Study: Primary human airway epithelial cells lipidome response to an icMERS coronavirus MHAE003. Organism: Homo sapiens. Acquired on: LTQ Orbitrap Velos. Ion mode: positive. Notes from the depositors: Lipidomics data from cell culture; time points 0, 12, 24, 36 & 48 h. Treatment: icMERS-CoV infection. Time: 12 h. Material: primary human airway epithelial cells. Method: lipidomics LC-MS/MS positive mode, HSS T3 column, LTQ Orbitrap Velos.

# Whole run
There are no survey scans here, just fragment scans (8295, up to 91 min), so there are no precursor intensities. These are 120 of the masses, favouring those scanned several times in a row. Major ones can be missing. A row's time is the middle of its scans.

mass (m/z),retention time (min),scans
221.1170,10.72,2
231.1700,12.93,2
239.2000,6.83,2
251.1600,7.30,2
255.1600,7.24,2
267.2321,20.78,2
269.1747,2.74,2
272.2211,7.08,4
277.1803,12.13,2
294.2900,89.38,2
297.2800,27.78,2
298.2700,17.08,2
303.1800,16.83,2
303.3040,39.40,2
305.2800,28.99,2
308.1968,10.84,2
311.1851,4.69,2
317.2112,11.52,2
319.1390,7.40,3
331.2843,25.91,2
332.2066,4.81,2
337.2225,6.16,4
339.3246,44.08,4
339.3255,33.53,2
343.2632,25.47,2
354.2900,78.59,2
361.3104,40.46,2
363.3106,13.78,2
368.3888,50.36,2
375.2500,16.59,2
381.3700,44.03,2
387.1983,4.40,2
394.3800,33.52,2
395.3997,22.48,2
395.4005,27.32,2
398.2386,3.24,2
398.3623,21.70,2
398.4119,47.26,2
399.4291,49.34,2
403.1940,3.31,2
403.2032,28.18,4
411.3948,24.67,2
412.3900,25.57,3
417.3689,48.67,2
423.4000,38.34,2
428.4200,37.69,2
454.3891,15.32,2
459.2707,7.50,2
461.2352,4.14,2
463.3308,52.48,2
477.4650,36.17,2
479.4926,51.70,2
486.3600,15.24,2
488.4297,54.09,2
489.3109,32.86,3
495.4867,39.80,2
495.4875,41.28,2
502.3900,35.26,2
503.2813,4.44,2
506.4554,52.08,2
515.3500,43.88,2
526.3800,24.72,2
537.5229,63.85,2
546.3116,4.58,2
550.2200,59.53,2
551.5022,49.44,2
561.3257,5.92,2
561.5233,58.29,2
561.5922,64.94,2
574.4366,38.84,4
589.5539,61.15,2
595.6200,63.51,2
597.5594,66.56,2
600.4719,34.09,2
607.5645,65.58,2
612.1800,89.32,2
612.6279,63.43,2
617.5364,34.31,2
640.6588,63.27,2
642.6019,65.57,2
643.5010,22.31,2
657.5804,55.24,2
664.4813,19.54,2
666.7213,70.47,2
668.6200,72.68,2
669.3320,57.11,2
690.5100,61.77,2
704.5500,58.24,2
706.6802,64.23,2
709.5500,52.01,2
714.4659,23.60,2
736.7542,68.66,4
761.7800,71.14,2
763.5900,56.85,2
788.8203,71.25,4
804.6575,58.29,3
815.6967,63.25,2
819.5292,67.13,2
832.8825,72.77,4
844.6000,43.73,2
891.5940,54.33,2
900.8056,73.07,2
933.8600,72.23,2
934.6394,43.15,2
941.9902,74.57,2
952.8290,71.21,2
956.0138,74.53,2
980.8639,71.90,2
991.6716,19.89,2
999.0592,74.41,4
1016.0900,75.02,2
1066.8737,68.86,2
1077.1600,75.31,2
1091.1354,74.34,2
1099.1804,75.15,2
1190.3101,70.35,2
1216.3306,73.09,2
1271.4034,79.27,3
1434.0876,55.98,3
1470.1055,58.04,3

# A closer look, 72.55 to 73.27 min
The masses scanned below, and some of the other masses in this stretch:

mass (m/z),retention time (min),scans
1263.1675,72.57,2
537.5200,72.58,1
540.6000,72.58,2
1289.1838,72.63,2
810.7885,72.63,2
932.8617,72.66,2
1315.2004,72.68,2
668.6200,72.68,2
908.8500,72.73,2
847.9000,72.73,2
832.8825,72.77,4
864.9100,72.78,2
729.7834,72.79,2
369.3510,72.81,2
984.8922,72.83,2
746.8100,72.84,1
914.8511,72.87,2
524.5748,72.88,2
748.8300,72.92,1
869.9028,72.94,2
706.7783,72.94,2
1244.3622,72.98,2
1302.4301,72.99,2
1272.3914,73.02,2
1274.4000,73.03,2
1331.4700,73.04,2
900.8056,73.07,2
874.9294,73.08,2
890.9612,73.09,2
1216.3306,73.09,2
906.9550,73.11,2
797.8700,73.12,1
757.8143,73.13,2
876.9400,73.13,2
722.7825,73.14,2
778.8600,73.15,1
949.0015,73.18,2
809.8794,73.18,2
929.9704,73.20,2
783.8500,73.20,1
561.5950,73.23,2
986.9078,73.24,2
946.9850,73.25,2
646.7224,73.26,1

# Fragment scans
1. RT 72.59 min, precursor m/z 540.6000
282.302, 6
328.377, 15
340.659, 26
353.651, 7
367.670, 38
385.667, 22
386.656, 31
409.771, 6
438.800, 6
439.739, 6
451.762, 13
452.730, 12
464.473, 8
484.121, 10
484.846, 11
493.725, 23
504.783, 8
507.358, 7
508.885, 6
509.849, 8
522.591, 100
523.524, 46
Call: Likely inorganic or metal-containing ion. (p = 0.65)

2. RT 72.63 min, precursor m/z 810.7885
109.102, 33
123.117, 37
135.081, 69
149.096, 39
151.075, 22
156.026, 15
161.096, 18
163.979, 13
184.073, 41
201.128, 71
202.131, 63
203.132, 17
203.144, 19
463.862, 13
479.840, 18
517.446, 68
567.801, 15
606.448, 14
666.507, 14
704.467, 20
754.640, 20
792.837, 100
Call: Small ions: 123.117 C9H15+, 109.102 C8H13+. No confident formula. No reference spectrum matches.

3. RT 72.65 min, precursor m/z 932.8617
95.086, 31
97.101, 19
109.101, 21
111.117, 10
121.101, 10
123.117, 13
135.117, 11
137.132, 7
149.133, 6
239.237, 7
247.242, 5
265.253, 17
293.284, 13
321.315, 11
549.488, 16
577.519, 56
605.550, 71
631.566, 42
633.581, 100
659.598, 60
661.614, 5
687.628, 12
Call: [M+NH4]+ of TG 56:2, C59H110O6 (rule-based lipid annotation).
Fragment ions: m/z 95.086 C7H11+; m/z 97.101 C7H13+; m/z 109.101 C8H13+; m/z 111.117 C8H15+; m/z 121.101 C9H13+; m/z 123.117 C9H15+; m/z 135.117 C10H15+; m/z 137.132 C10H17+; m/z 149.133 C11H17+; m/z 239.237 C16H31O+; m/z 247.242 C18H31+; m/z 265.253 C18H33O+; m/z 293.284 C20H37O+; m/z 321.315 C22H41O+; m/z 549.488 C35H65O4+; m/z 577.519 C37H69O4+; m/z 605.550 C39H73O4+; m/z 631.566 C41H75O4+; m/z 633.581 C41H77O4+; m/z 659.598 C43H79O4+; m/z 661.614 C43H81O4+; m/z 687.628 C45H83O4+

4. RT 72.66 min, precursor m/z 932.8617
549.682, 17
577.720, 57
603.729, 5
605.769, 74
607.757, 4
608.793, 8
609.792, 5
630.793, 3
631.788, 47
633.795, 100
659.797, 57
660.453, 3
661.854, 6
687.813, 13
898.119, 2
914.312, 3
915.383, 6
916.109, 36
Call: Best ion formula, uncertain: C59H114NO6+.

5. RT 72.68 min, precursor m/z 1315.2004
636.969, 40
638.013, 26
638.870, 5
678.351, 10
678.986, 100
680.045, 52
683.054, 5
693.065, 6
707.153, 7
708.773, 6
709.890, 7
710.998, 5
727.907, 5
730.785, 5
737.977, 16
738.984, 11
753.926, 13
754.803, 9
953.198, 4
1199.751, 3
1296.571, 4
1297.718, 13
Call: Best ion formula, uncertain: C90H156NO4+. This ion alone may not settle the call. Some main peaks are unassigned, so the spectrum may be mixed.

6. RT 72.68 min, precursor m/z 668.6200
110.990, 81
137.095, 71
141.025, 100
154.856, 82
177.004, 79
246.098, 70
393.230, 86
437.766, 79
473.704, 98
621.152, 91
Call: Best ion formula, uncertain: C41H82NO5+. This scan alone may not settle the call.

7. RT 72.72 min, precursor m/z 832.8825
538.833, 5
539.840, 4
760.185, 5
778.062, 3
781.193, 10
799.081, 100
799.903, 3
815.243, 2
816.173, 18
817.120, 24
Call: Best ion formula, uncertain: C56H114NO2+. This scan alone may not settle the call. Some main peaks are unassigned, so the spectrum may be mixed.

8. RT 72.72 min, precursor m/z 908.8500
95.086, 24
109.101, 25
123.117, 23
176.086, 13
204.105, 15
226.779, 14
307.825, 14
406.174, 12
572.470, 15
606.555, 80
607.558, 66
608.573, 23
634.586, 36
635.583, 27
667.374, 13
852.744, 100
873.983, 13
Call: Small ions: 123.117 C9H15+, 109.101 C8H13+, 95.086 C7H11+. No confident formula. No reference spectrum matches.

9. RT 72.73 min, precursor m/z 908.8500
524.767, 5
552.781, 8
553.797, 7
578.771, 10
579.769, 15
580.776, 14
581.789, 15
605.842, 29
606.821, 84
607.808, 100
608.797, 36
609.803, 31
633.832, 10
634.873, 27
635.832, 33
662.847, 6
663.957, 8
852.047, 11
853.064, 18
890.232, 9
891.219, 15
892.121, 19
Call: Best ion formula, uncertain: C57H112NO6+. The selected precursor is its M+2 isotope peak.

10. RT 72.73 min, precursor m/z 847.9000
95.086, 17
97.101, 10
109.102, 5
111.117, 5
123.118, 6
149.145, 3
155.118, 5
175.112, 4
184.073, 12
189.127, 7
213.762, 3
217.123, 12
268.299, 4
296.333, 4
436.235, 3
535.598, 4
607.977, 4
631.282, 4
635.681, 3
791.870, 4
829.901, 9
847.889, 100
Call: Small ions: 123.118 C9H15+, 111.117 C8H15+, 109.102 C8H13+, 97.101 C7H13+, 95.086 C7H11+. No confident formula. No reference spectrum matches.

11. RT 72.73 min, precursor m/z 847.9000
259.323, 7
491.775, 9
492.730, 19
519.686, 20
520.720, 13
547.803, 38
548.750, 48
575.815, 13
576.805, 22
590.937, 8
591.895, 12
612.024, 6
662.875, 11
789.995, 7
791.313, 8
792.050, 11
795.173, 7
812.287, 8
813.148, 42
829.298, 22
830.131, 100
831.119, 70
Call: Best ion formula, uncertain: C57H116NO2+. The selected precursor is its M+1 isotope peak.

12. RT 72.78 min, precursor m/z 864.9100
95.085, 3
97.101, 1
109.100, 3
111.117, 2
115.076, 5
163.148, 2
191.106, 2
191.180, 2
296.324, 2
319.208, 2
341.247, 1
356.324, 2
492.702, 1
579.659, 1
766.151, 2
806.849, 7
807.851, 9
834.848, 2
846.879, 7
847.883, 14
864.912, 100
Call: Best ion formula, uncertain: C57H118NO3+. (p = 0.52).
Fragment ions: m/z 95.085 C7H11+; m/z 97.101 C7H13+; m/z 109.100 C8H13+; m/z 111.117 C8H15+; m/z 115.076 C6H11O2+; m/z 163.148 C12H19+; m/z 191.180 C14H23+; m/z 807.851 C54H111O3+ loss of C3H7N; m/z 847.883 C57H115O3+ loss of NH3; m/z 864.912 precursor

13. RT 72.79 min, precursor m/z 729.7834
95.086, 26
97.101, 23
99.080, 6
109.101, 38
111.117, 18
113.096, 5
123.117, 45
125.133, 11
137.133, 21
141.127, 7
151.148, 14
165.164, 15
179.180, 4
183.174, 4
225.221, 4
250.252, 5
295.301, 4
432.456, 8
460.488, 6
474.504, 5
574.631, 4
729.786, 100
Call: Candidate ion formulas, none certain: C51H101O+ 0.60. Top candidate: [M+H]+ of C51H100O. If C51H101O+: fragments: 295.301 C20H39O+, 225.221 C15H29O+, 183.174 C12H23O+, 179.180 C13H23+, 165.164 C12H21+, 151.148 C11H19+, 141.127 C9H17O+, 137.133 C10H17+, 125.133 C9H17+, 123.117 C9H15+, 113.096 C7H13O+, 111.117 C8H15+, 109.101 C8H13+, 99.080 C6H11O+, 97.101 C7H13+, 95.086 C7H11+. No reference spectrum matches.

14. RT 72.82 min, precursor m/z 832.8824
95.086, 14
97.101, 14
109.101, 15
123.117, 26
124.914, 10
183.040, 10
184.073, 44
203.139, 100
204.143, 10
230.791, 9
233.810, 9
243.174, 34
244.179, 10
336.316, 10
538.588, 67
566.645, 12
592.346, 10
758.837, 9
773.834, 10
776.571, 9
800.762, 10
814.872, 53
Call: Losses from the precursor: H2O to 814.872. Small ions: 123.117 C9H15+, 109.101 C8H13+, 97.101 C7H13+, 95.086 C7H11+. No confident formula. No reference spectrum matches.

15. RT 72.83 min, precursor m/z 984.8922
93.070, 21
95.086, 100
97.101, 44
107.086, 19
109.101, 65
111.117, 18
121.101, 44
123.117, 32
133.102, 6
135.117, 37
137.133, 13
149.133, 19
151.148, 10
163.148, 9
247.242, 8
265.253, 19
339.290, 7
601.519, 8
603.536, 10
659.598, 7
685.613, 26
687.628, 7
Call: [M+NH4]+ of TG 60:4, C63H114O6 (rule-based lipid annotation). Only the total of carbons and double bonds is known.
Fragment ions: m/z 93.070 C7H9+; m/z 95.086 C7H11+; m/z 97.101 C7H13+; m/z 107.086 C8H11+; m/z 109.101 C8H13+; m/z 111.117 C8H15+; m/z 121.101 C9H13+; m/z 123.117 C9H15+; m/z 133.102 C10H13+; m/z 135.117 C10H15+; m/z 137.133 C10H17+; m/z 149.133 C11H17+; m/z 151.148 C11H19+; m/z 163.148 C12H19+; m/z 247.242 C18H31+; m/z 265.253 C18H33O+; m/z 339.290 C21H39O3+; m/z 601.519 C39H69O4+; m/z 603.536 C39H71O4+; m/z 659.598 C43H79O4+; m/z 685.613 C45H81O4+; m/z 687.628 C45H83O4+

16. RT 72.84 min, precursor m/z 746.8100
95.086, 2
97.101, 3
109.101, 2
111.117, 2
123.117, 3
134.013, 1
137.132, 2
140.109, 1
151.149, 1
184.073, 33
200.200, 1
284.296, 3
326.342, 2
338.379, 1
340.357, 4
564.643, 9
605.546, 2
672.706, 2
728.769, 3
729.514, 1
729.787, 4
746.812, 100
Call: Losses from the precursor: NH3 to 729.787. Small ions: 137.132 C10H17+, 123.117 C9H15+, 111.117 C8H15+, 109.101 C8H13+, 97.101 C7H13+, 95.086 C7H11+. No confident formula. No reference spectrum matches.

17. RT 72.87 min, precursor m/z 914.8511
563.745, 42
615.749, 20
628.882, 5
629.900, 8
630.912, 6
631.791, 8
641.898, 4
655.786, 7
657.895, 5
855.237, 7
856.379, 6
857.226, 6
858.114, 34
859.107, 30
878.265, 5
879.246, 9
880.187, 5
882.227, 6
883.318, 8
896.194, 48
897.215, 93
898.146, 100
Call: Best ion formula, uncertain: C59H112NO5+. This scan alone may not settle the call. Some main peaks are unassigned, so the spectrum may be mixed.

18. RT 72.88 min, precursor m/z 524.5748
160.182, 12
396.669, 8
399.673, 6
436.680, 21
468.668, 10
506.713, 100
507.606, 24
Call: The ion is C35H74NO+. This scan alone may not settle the call.

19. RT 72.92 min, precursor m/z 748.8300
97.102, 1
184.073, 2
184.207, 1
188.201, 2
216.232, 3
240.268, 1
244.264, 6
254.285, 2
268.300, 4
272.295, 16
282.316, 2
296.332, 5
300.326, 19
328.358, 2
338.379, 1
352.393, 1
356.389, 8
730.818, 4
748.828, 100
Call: Losses from the precursor: H2O to 730.818. Candidate ion formulas, none certain: C51H106NO+ 0.70. If C51H106NO+: peaks explained: 730.818 C51H104N+, 356.389 C23H50NO+, 352.393 C24H50N+, 338.379 C23H48N+, 328.358 C21H46NO+, 300.326 C19H42NO+, 296.332 C20H42N+, 282.316 C19H40N+, 272.295 C17H38NO+, 268.300 C18H38N+, 254.285 C17H36N+, 244.264 C15H34NO+, 240.268 C16H34N+, 216.232 C13H30NO+, 188.201 C11H26NO+. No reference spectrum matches.

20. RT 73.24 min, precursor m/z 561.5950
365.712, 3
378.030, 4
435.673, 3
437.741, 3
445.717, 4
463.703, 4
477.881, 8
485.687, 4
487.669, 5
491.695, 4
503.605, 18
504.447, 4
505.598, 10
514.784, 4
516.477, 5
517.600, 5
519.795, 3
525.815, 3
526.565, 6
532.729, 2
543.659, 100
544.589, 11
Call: Likely inorganic or metal-containing ion. (p = 0.65)

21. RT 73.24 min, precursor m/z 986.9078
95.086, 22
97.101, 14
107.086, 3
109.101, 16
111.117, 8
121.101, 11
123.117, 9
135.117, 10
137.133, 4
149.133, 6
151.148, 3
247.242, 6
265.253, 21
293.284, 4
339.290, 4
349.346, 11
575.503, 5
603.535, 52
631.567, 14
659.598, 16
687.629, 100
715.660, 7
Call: Level 3: TG 60:3 | C63H116O6 | [M+NH4]+. Sum composition; the individual chains are not resolved.
Fragment ions: m/z 95.086 C7H11+; m/z 97.101 C7H13+; m/z 109.101 C8H13+; m/z 111.117 C8H15+; m/z 121.101 C9H13+; m/z 123.117 C9H15+; m/z 135.117 C10H15+; m/z 137.133 C10H17+; m/z 149.133 C11H17+; m/z 247.242 C18H31+; m/z 265.253 C18H33O+; m/z 339.290 C21H39O3+; m/z 349.346 C24H45O+; m/z 575.503 C37H67O4+; m/z 603.535 C39H71O4+; m/z 631.567 C41H75O4+; m/z 659.598 C43H79O4+; m/z 687.629 C45H83O4+; m/z 715.660 C47H87O4+

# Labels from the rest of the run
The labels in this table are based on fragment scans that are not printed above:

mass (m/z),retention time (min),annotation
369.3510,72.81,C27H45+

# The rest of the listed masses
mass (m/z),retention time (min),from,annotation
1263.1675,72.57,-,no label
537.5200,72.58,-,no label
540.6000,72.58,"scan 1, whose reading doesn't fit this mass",no label
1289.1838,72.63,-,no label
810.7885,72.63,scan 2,no label
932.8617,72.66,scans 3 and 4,"TG 56:2, C59H110O6 [M+NH4]+"
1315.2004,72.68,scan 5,tentatively C90H156NO4+ (the spectrum may be mixed)
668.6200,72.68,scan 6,tentatively C41H82NO5+
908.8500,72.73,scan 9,perhaps an isotope peak of C57H112NO6+
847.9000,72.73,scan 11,perhaps an isotope peak of C57H116NO2+
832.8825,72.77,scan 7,tentatively C56H114NO2+ (the spectrum may be mixed)
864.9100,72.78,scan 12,tentatively C57H118NO3+
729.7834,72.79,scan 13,no label
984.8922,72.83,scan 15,"TG 60:4, C63H114O6 [M+NH4]+"
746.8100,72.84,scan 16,no label
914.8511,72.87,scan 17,tentatively C59H112NO5+ (the spectrum may be mixed)
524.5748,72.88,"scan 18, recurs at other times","probably C35H74NO+ (perhaps background, or a peak's tail)"
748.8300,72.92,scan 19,no label
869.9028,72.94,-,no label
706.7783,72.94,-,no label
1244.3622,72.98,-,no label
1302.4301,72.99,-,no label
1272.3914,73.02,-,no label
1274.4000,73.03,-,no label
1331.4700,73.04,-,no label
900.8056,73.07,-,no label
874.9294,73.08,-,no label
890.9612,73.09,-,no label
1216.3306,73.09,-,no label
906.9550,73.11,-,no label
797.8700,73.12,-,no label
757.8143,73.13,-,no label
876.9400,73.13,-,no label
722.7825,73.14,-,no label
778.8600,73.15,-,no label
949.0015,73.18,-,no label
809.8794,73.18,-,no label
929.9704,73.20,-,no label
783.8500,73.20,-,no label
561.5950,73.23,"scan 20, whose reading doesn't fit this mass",no label
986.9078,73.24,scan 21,"TG 60:3, C63H116O6 [M+NH4]+"
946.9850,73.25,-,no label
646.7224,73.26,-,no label